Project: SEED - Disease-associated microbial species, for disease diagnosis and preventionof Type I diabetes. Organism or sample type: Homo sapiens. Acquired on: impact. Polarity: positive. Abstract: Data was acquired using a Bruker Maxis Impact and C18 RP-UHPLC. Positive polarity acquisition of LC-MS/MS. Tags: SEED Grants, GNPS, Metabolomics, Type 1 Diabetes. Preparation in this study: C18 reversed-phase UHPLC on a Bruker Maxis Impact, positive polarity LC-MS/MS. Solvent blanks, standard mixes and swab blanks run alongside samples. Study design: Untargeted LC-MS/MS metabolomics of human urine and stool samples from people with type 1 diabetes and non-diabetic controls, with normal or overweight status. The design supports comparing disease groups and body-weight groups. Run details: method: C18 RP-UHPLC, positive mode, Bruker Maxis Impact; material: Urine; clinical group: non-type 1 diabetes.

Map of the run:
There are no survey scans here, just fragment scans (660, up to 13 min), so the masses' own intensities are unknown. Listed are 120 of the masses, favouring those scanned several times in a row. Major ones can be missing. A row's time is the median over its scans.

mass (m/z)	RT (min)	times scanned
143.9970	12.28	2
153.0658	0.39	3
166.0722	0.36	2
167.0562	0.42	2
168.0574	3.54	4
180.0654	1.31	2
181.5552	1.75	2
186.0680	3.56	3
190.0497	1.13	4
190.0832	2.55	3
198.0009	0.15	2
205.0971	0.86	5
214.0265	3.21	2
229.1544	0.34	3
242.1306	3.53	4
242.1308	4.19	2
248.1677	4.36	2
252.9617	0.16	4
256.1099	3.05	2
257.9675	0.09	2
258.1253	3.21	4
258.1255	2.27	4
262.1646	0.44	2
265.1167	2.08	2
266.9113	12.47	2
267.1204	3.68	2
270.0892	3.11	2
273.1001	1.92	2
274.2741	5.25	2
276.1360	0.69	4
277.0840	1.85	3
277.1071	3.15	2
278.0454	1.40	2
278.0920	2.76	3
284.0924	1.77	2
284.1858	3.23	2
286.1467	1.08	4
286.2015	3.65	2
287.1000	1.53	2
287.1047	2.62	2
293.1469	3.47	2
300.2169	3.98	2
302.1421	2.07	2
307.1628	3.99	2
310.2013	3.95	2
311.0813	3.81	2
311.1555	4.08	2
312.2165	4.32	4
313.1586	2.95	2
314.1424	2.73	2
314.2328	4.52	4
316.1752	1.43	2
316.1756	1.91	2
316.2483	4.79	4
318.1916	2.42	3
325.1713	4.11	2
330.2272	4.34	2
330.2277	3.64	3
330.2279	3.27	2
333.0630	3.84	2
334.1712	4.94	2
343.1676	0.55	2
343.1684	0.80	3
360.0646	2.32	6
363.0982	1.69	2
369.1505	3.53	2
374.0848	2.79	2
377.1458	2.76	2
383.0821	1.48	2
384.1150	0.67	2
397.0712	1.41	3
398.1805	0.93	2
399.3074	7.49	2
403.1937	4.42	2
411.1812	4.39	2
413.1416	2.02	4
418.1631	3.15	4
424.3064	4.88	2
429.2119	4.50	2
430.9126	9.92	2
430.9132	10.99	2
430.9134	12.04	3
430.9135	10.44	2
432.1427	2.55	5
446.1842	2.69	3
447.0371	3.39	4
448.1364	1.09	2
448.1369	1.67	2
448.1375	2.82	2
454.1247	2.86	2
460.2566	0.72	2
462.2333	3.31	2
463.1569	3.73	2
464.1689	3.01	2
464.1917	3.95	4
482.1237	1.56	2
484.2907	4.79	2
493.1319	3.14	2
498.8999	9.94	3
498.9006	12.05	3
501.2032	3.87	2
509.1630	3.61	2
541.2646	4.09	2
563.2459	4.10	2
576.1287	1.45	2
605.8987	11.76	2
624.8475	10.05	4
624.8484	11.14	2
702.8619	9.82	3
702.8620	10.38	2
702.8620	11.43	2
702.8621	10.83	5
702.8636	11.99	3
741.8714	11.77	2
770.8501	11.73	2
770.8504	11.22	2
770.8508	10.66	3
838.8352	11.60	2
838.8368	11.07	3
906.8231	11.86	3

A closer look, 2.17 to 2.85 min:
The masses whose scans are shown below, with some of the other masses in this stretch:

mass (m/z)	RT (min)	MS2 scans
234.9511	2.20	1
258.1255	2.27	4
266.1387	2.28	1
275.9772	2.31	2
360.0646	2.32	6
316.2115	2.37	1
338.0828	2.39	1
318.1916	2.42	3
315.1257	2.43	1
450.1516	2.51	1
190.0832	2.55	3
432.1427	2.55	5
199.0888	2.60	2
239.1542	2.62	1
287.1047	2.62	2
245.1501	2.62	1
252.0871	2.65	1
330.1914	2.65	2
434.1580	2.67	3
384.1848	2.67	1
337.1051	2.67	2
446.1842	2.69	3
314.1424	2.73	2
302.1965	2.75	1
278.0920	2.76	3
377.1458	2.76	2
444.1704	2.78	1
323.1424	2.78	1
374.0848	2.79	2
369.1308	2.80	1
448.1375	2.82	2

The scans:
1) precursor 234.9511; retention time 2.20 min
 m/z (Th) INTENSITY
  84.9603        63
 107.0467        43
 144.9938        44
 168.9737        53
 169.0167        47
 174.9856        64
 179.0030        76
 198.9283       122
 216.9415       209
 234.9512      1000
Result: Reads as inorganic or metal-containing ion. (p = 0.65)

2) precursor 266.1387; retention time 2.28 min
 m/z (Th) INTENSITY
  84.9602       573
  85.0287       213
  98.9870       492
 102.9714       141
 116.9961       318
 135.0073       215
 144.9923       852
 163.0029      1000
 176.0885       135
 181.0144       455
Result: Tentative composition C14H20NO4+. Some main peaks are unassigned, so the spectrum may be mixed.

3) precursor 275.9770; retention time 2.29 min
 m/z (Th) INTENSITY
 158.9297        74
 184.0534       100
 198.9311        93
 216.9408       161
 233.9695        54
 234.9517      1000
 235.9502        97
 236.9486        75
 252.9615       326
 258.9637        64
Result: Reads as inorganic or metal-containing ion. (p = 0.80)

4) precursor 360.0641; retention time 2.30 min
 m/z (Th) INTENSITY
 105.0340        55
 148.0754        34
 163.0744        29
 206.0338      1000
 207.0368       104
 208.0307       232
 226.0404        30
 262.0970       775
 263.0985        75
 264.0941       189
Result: Likely formula C13H20ClNO5S ([M+Na]+, ion C13H20ClNNaO5S+). This ion alone may not settle the call. (p = 0.89).
Assigned peaks: m/z 105.0340 C7H5O+; m/z 206.0338 C9H10ClNNaO+; m/z 262.0970 C13H18ClNNaO+ (loss of H2O4S)

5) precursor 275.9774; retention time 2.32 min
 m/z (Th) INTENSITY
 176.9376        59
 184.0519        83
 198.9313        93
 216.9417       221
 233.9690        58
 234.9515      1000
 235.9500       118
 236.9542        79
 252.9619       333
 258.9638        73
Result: Reads as inorganic or metal-containing ion. (p = 0.80)

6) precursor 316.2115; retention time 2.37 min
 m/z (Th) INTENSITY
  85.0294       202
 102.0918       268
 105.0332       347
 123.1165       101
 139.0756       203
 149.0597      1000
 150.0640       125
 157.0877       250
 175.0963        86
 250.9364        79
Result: Tentative composition C16H30NO5+. (p = 0.80).
Assigned peaks: m/z 85.0294 C4H5O2+; m/z 102.0918 C5H12NO+; m/z 105.0332 C7H5O+; m/z 123.1165 C9H15+; m/z 139.0756 C8H11O2+; m/z 149.0597 C9H9O2+; m/z 157.0877 C11H11N+•; m/z 175.0963 C8H15O4+
Structure candidates for C16H26O5 [M+NH4]+, most likely first: CCCCCC(=O)CCC1C(O)CC(=O)C1CCC(=O)O, p=10%; 13,14-dihydro-15-keto-tetranor Prostaglandin D2, CCCCCC(=O)CCC1C(=O)CC(O)C1CCC(=O)O, p=7%; none of these, p=83%

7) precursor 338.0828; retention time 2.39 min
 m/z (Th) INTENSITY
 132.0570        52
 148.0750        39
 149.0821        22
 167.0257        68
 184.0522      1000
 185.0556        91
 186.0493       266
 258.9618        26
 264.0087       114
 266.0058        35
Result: Elutes with scan 4, and together they fit one molecule, C13H20ClNO5S, as [M+Na]+ there and [M+H]+ here. That would make the ion C13H21ClNO5S+.
Assigned peaks: m/z 132.0570 C6H11ClN+; m/z 167.0257 C9H8ClO+; m/z 184.0522 C9H11ClNO+; m/z 186.0493 C12H10S+•; m/z 264.0087 C9H11ClNO4S+ (loss of C4H10O)

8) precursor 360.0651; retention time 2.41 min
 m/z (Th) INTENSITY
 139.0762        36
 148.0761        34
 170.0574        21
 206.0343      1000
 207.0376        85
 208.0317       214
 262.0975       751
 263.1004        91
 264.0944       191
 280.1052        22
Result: Likely formula C13H20ClNO5S ([M+Na]+, ion C13H20ClNNaO5S+). (p = 0.89). Likely class: Organic sulfuric acids and derivatives. This ion alone may not settle the call.
Assigned peaks: m/z 206.0343 C9H10ClNNaO+; m/z 262.0975 C13H18ClNNaO+ (loss of H2O4S)

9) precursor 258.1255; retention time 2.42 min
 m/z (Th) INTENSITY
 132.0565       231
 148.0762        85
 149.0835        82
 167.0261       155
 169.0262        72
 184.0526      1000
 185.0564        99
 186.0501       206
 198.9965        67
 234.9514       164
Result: Likely formula C13H20ClNO2 ([M+H]+, ion C13H21ClNO2+). (p = 0.97).
Assigned peaks: m/z 132.0565 C6H11ClN+; m/z 184.0526 C9H11ClNO+ (loss of C4H10O)
Structure candidates for C13H20ClNO2 [M+H]+, most likely first: CC(NC(C)(C)C)C(O)c1ccc(O)c(Cl)c1, p=17%; none of these, p=83%

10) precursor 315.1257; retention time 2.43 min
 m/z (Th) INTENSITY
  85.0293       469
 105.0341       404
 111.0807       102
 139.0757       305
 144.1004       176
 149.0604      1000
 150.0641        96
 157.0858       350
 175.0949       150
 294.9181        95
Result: Small ions: 157.0858 C8H13O3+, 139.0757 C8H11O2+, 111.0807 C7H11O+. Formula: undetermined. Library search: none.

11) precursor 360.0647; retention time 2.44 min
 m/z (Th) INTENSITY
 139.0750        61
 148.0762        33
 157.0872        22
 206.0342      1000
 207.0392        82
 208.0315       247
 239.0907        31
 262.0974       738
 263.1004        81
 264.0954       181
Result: Likely formula C13H20ClNO5S ([M+Na]+, ion C13H20ClNNaO5S+). This ion alone may not settle the call. (p = 0.92).
Assigned peaks: m/z 139.0750 C8H11O2+; m/z 206.0342 C9H10ClNNaO+; m/z 262.0974 C13H18ClNNaO+ (loss of H2O4S)

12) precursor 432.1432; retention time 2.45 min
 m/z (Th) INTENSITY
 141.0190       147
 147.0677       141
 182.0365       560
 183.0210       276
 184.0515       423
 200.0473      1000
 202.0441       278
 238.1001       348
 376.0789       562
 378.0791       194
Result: Likely formula C19H26ClNO8 ([M+H]+, ion C19H27ClNO8+). (p = 0.85). Likely class: Organooxygen compounds.
Assigned peaks: m/z 141.0190 C6H5O4+; m/z 147.0677 C9H9NO+•; m/z 182.0365 C9H9ClNO+; m/z 183.0210 C9H8ClO2+; m/z 184.0515 C9H11ClNO+; m/z 200.0473 C9H11ClNO2+; m/z 238.1001 C13H17ClNO+; m/z 376.0789 C15H19ClNO8+ (loss of C4H8)
Structure candidates for C19H26ClNO8 [M+H]+, most likely first: CC(NC(C)(C)C)C(=O)c1ccc(OC2OC(C(=O)O)C(O)C(O)C2O)c(Cl)c1, p=17%; none of these, p=83%

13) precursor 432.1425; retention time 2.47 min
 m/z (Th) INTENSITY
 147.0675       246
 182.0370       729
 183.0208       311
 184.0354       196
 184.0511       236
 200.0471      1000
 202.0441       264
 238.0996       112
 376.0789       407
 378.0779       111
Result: Likely formula C19H26ClNO8 ([M+H]+, ion C19H27ClNO8+). (p = 0.87).
Assigned peaks: m/z 147.0675 C9H9NO+•; m/z 182.0370 C9H9ClNO+; m/z 183.0208 C9H8ClO2+; m/z 184.0511 C12H8O2+•; m/z 200.0471 C9H11ClNO2+; m/z 238.0996 C13H17ClNO+; m/z 376.0789 C15H19ClNO8+ (loss of C4H8)
Structure candidates for C19H26ClNO8 [M+H]+, most likely first: CC(NC(C)(C)C)C(=O)c1ccc(OC2OC(C(=O)O)C(O)C(O)C2O)c(Cl)c1, p=17%; none of these, p=83%

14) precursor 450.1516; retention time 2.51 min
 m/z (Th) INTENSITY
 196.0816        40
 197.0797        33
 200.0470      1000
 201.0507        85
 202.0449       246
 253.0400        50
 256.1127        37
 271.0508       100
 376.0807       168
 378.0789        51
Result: Tentative composition C19H29ClNO9+. This ion alone may not settle the call. (p = 0.55).
Assigned peaks: m/z 196.0816 C6H14NO6+; m/z 200.0470 C9H11ClNO2+; m/z 376.0807 C15H19ClNO8+ (loss of C4H10O)

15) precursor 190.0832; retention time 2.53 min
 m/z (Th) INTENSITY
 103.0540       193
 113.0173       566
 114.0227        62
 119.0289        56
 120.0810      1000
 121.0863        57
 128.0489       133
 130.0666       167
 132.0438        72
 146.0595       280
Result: Small ions: 120.0810 C8H10N+. Formula: undetermined. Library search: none.

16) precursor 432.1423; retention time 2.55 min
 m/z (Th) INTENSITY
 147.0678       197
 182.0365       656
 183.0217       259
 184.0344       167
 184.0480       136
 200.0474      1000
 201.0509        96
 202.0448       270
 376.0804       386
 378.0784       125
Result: Likely formula C19H26ClNO8 ([M+H]+, ion C19H27ClNO8+). (p = 0.88).
Assigned peaks: m/z 147.0678 C9H9NO+•; m/z 182.0365 C9H9ClNO+; m/z 183.0217 C9H8ClO2+; m/z 200.0474 C9H11ClNO2+; m/z 376.0804 C15H19ClNO8+ (loss of C4H8)
Structure candidates for C19H26ClNO8 [M+H]+, most likely first: CC(NC(C)(C)C)C(=O)c1ccc(OC2OC(C(=O)O)C(O)C(O)C2O)c(Cl)c1, p=17%; none of these, p=83%

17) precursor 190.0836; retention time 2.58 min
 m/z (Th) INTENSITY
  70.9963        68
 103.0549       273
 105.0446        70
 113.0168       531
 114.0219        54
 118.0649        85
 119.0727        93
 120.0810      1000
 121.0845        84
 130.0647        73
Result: Small ions: 120.0810 C8H10N+, 118.0649 C8H8N+. Formula: undetermined. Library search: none.

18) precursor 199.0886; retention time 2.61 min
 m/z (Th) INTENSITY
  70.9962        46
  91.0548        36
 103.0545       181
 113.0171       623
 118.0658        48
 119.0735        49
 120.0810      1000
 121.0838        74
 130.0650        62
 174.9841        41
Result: Small ions: 120.0810 C8H10N+, 103.0545 C8H7+. Formula: undetermined. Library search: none.

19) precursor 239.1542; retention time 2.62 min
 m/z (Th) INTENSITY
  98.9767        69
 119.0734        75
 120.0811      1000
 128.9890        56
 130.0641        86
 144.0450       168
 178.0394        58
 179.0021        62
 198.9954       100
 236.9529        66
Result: Ion formula C16H19N2+; adduct and structure open. (p = 0.90).
Assigned peaks: m/z 120.0811 C8H10N+

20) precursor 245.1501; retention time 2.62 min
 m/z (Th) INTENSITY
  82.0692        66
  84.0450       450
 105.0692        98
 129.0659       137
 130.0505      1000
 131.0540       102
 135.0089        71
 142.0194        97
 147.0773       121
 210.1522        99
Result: [M+H]+ of C11H20N2O4, probably hexanoylglutamine, CCCCCC(=O)NC(CCC(N)=O)C(=O)O. (p = 0.74).
Assigned peaks: m/z 84.0450 C4H6NO+; m/z 105.0692 C8H9+; m/z 129.0659 C5H9N2O2+; m/z 130.0505 C5H8NO3+ (*C(CCC(N)=O)C(=O)O); m/z 147.0773 C5H11N2O3+ (*NC(CCC(N)=O)C(=O)O)
Structure candidates for C11H20N2O4 [M+H]+, most likely first: hexanoylglutamine, CCCCCC(=O)NC(CCC(N)=O)C(=O)O, p=74%; none of these, p=26%

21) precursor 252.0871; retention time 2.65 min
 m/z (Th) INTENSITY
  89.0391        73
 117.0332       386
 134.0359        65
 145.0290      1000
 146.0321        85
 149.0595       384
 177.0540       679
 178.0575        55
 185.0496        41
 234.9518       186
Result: Ion formula C12H14NO5+; adduct and structure open. (p = 0.99).
Assigned peaks: m/z 89.0391 C7H5+; m/z 117.0332 C8H5O+; m/z 145.0290 C9H5O2+; m/z 149.0595 C9H9O2+; m/z 177.0540 C10H9O3+ (loss of C2H5NO2)

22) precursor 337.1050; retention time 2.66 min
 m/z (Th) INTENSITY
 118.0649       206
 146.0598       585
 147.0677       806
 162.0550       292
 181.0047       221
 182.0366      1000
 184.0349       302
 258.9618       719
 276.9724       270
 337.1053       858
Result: Tentative composition C18H18NaO5+. This ion alone may not settle the call. Some main peaks are unassigned, so the spectrum may be mixed.

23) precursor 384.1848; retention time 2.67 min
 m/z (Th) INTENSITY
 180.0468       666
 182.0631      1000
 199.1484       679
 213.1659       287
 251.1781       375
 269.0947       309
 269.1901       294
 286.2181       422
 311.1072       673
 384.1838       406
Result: Tentative composition C19H30NO5S+. A better scan would help confirm this.

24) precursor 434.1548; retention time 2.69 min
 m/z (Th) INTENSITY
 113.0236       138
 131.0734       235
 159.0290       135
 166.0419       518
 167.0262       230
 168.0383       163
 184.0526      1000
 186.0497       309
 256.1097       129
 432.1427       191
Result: Small ions: 159.0290 C6H7O5+, 113.0236 C5H5O3+. Formula: undetermined. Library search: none.

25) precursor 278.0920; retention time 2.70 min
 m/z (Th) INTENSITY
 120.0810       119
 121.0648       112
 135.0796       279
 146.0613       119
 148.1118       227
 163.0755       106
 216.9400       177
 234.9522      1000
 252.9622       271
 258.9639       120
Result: Small ions: 148.1118 C10H14N+, 121.0648 C8H9O+, 120.0810 C8H10N+. Formula: undetermined. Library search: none.

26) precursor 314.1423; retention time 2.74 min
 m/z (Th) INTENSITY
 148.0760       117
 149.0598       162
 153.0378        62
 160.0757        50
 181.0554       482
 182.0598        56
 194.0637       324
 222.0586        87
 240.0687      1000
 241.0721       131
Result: Likely formula C15H23NO4S ([M+H]+, ion C15H24NO4S+). (p = 0.81).
Assigned peaks: m/z 148.0760 C9H10NO+; m/z 149.0598 C9H9O2+; m/z 153.0378 C8H9OS+; m/z 160.0757 C10H10NO+; m/z 181.0554 C9H11NOS+•; m/z 194.0637 C10H12NOS+; m/z 240.0687 C11H14NO3S+ (loss of C4H10O)

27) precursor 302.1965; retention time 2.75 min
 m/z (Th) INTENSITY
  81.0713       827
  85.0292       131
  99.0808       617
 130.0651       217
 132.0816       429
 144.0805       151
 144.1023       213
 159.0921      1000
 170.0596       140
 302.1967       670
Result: Tentative composition C15H28NO5+. A better scan would help confirm this.

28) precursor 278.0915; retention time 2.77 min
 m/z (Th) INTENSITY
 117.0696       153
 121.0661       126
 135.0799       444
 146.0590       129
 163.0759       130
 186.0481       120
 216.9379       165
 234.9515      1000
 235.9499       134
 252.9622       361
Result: Small ions: 117.0696 C9H9+. Formula: undetermined. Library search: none.

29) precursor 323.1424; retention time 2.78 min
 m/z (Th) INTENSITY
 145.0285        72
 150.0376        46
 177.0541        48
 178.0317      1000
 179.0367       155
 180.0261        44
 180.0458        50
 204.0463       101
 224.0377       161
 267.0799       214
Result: Likely formula C16H22N2O3S ([M+H]+, ion C16H23N2O3S+). (p = 0.78).
Assigned peaks: m/z 145.0285 C9H5O2+; m/z 150.0376 C8H8NS+; m/z 177.0541 C10H9O3+; m/z 178.0317 C9H8NOS+; m/z 224.0377 C10H10NO3S+ (loss of C6H13N); m/z 267.0799 C12H15N2O3S+ (loss of C4H8)

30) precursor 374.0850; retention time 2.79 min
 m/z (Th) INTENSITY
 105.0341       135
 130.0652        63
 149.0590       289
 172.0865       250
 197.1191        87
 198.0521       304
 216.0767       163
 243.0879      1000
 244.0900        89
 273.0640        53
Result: Likely formula C16H17NO8 ([M+Na]+, ion C16H17NNaO8+). This ion alone may not settle the call. (p = 0.92).
Assigned peaks: m/z 105.0341 C7H5O+; m/z 130.0652 C9H8N+; m/z 149.0590 C9H9O2+; m/z 172.0865 C10H13NaO+•; m/z 198.0521 C10H9NNaO2+; m/z 216.0767 C11H13NaO3+•

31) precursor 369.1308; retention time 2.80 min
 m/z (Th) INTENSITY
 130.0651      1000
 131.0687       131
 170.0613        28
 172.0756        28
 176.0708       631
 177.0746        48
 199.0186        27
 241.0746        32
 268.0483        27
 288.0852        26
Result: Appears at about the same time as scan 30, and the two masses fit one molecule, C16H17NO8, as [M+Na]+ there and [M+NH4]+ here. That would make the ion C16H21N2O8+.
Assigned peaks: m/z 130.0651 C9H8N+; m/z 176.0708 C10H10NO2+
Structure candidates for C16H17NO8 [M+NH4]+, most likely first: O=C(O)Cc1cn(C2OC(C(=O)O)C(O)C(O)C2O)c2ccccc12 (in silico), p=13%; Indolylacetylglucuronide, O=C(Cc1c[nH]c2ccccc12)OC1OC(C(=O)O)C(O)C(O)C1O, p=5%; none of these, p=82%

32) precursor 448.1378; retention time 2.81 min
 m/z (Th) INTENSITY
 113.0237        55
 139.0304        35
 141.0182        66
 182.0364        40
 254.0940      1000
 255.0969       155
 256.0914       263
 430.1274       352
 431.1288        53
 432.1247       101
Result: Tentative composition C19H27ClNO9+. (p = 0.76).
Assigned peaks: m/z 113.0237 C5H5O3+; m/z 141.0182 C6H5O4+; m/z 254.0940 C13H17ClNO2+; m/z 430.1274 C19H25ClNO8+ (loss of H2O)

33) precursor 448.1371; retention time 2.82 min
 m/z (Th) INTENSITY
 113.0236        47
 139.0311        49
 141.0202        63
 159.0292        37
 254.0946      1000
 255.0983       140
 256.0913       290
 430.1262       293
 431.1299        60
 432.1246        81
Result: Tentative composition C19H27ClNO9+. (p = 0.76).
Assigned peaks: m/z 113.0236 C5H5O3+; m/z 139.0311 C8H8Cl+; m/z 254.0946 C13H17ClNO2+; m/z 430.1262 C19H25ClNO8+ (loss of H2O)

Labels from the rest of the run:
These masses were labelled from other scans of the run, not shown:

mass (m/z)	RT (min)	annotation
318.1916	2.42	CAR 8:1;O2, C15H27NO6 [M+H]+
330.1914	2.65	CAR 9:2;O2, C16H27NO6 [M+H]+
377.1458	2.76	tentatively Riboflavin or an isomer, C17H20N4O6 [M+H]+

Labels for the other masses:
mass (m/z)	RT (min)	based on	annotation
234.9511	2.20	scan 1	probably an inorganic or metal-containing ion
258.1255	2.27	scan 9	probably C13H20ClNO2 [M+H]+
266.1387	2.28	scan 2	tentatively C14H20NO4+ (the spectrum may be mixed)
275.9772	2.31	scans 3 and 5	probably an inorganic or metal-containing ion
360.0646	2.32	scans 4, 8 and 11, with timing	probably [M+Na]+ of the molecule that gives 338.0828 (C13H20ClNO5S)
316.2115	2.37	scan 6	tentatively C16H30NO5+
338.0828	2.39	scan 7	probably C13H20ClNO5S [M+H]+
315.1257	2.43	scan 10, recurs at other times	unassigned (perhaps background, or a peak's tail)
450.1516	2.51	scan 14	tentatively C19H29ClNO9+
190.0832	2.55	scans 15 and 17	unassigned
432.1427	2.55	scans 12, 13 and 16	probably C19H26ClNO8 [M+H]+
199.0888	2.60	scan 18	unassigned
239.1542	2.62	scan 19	C16H19N2+
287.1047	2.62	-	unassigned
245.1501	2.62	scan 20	likely hexanoylglutamine, C11H20N2O4 [M+H]+
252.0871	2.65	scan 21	C12H14NO5+
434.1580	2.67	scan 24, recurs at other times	unassigned (perhaps background, or a peak's tail)
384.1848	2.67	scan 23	tentatively C19H30NO5S+
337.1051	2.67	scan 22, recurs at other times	tentatively C18H18NaO5+ (the spectrum may be mixed) (perhaps background, or a peak's tail)
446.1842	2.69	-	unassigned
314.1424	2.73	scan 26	probably C15H23NO4S [M+H]+
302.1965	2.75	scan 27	tentatively C15H28NO5+
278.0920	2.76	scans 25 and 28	unassigned
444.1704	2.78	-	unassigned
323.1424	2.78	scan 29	probably C16H22N2O3S [M+H]+
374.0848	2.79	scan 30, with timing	probably [M+Na]+ of the molecule that gives 369.1308 (C16H17NO8)
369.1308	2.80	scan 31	probably C16H17NO8 [M+NH4]+
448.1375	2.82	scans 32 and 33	tentatively C19H27ClNO9+

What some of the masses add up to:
- At 2.39 min, 2 masses probably come from one molecule, C13H20ClNO5S: 338.0828 [M+H]+ and 360.0646 [M+Na]+.
- At 2.80 min, 2 masses probably come from one molecule, C16H17NO8: 369.1308 [M+NH4]+ and 374.0848 [M+Na]+.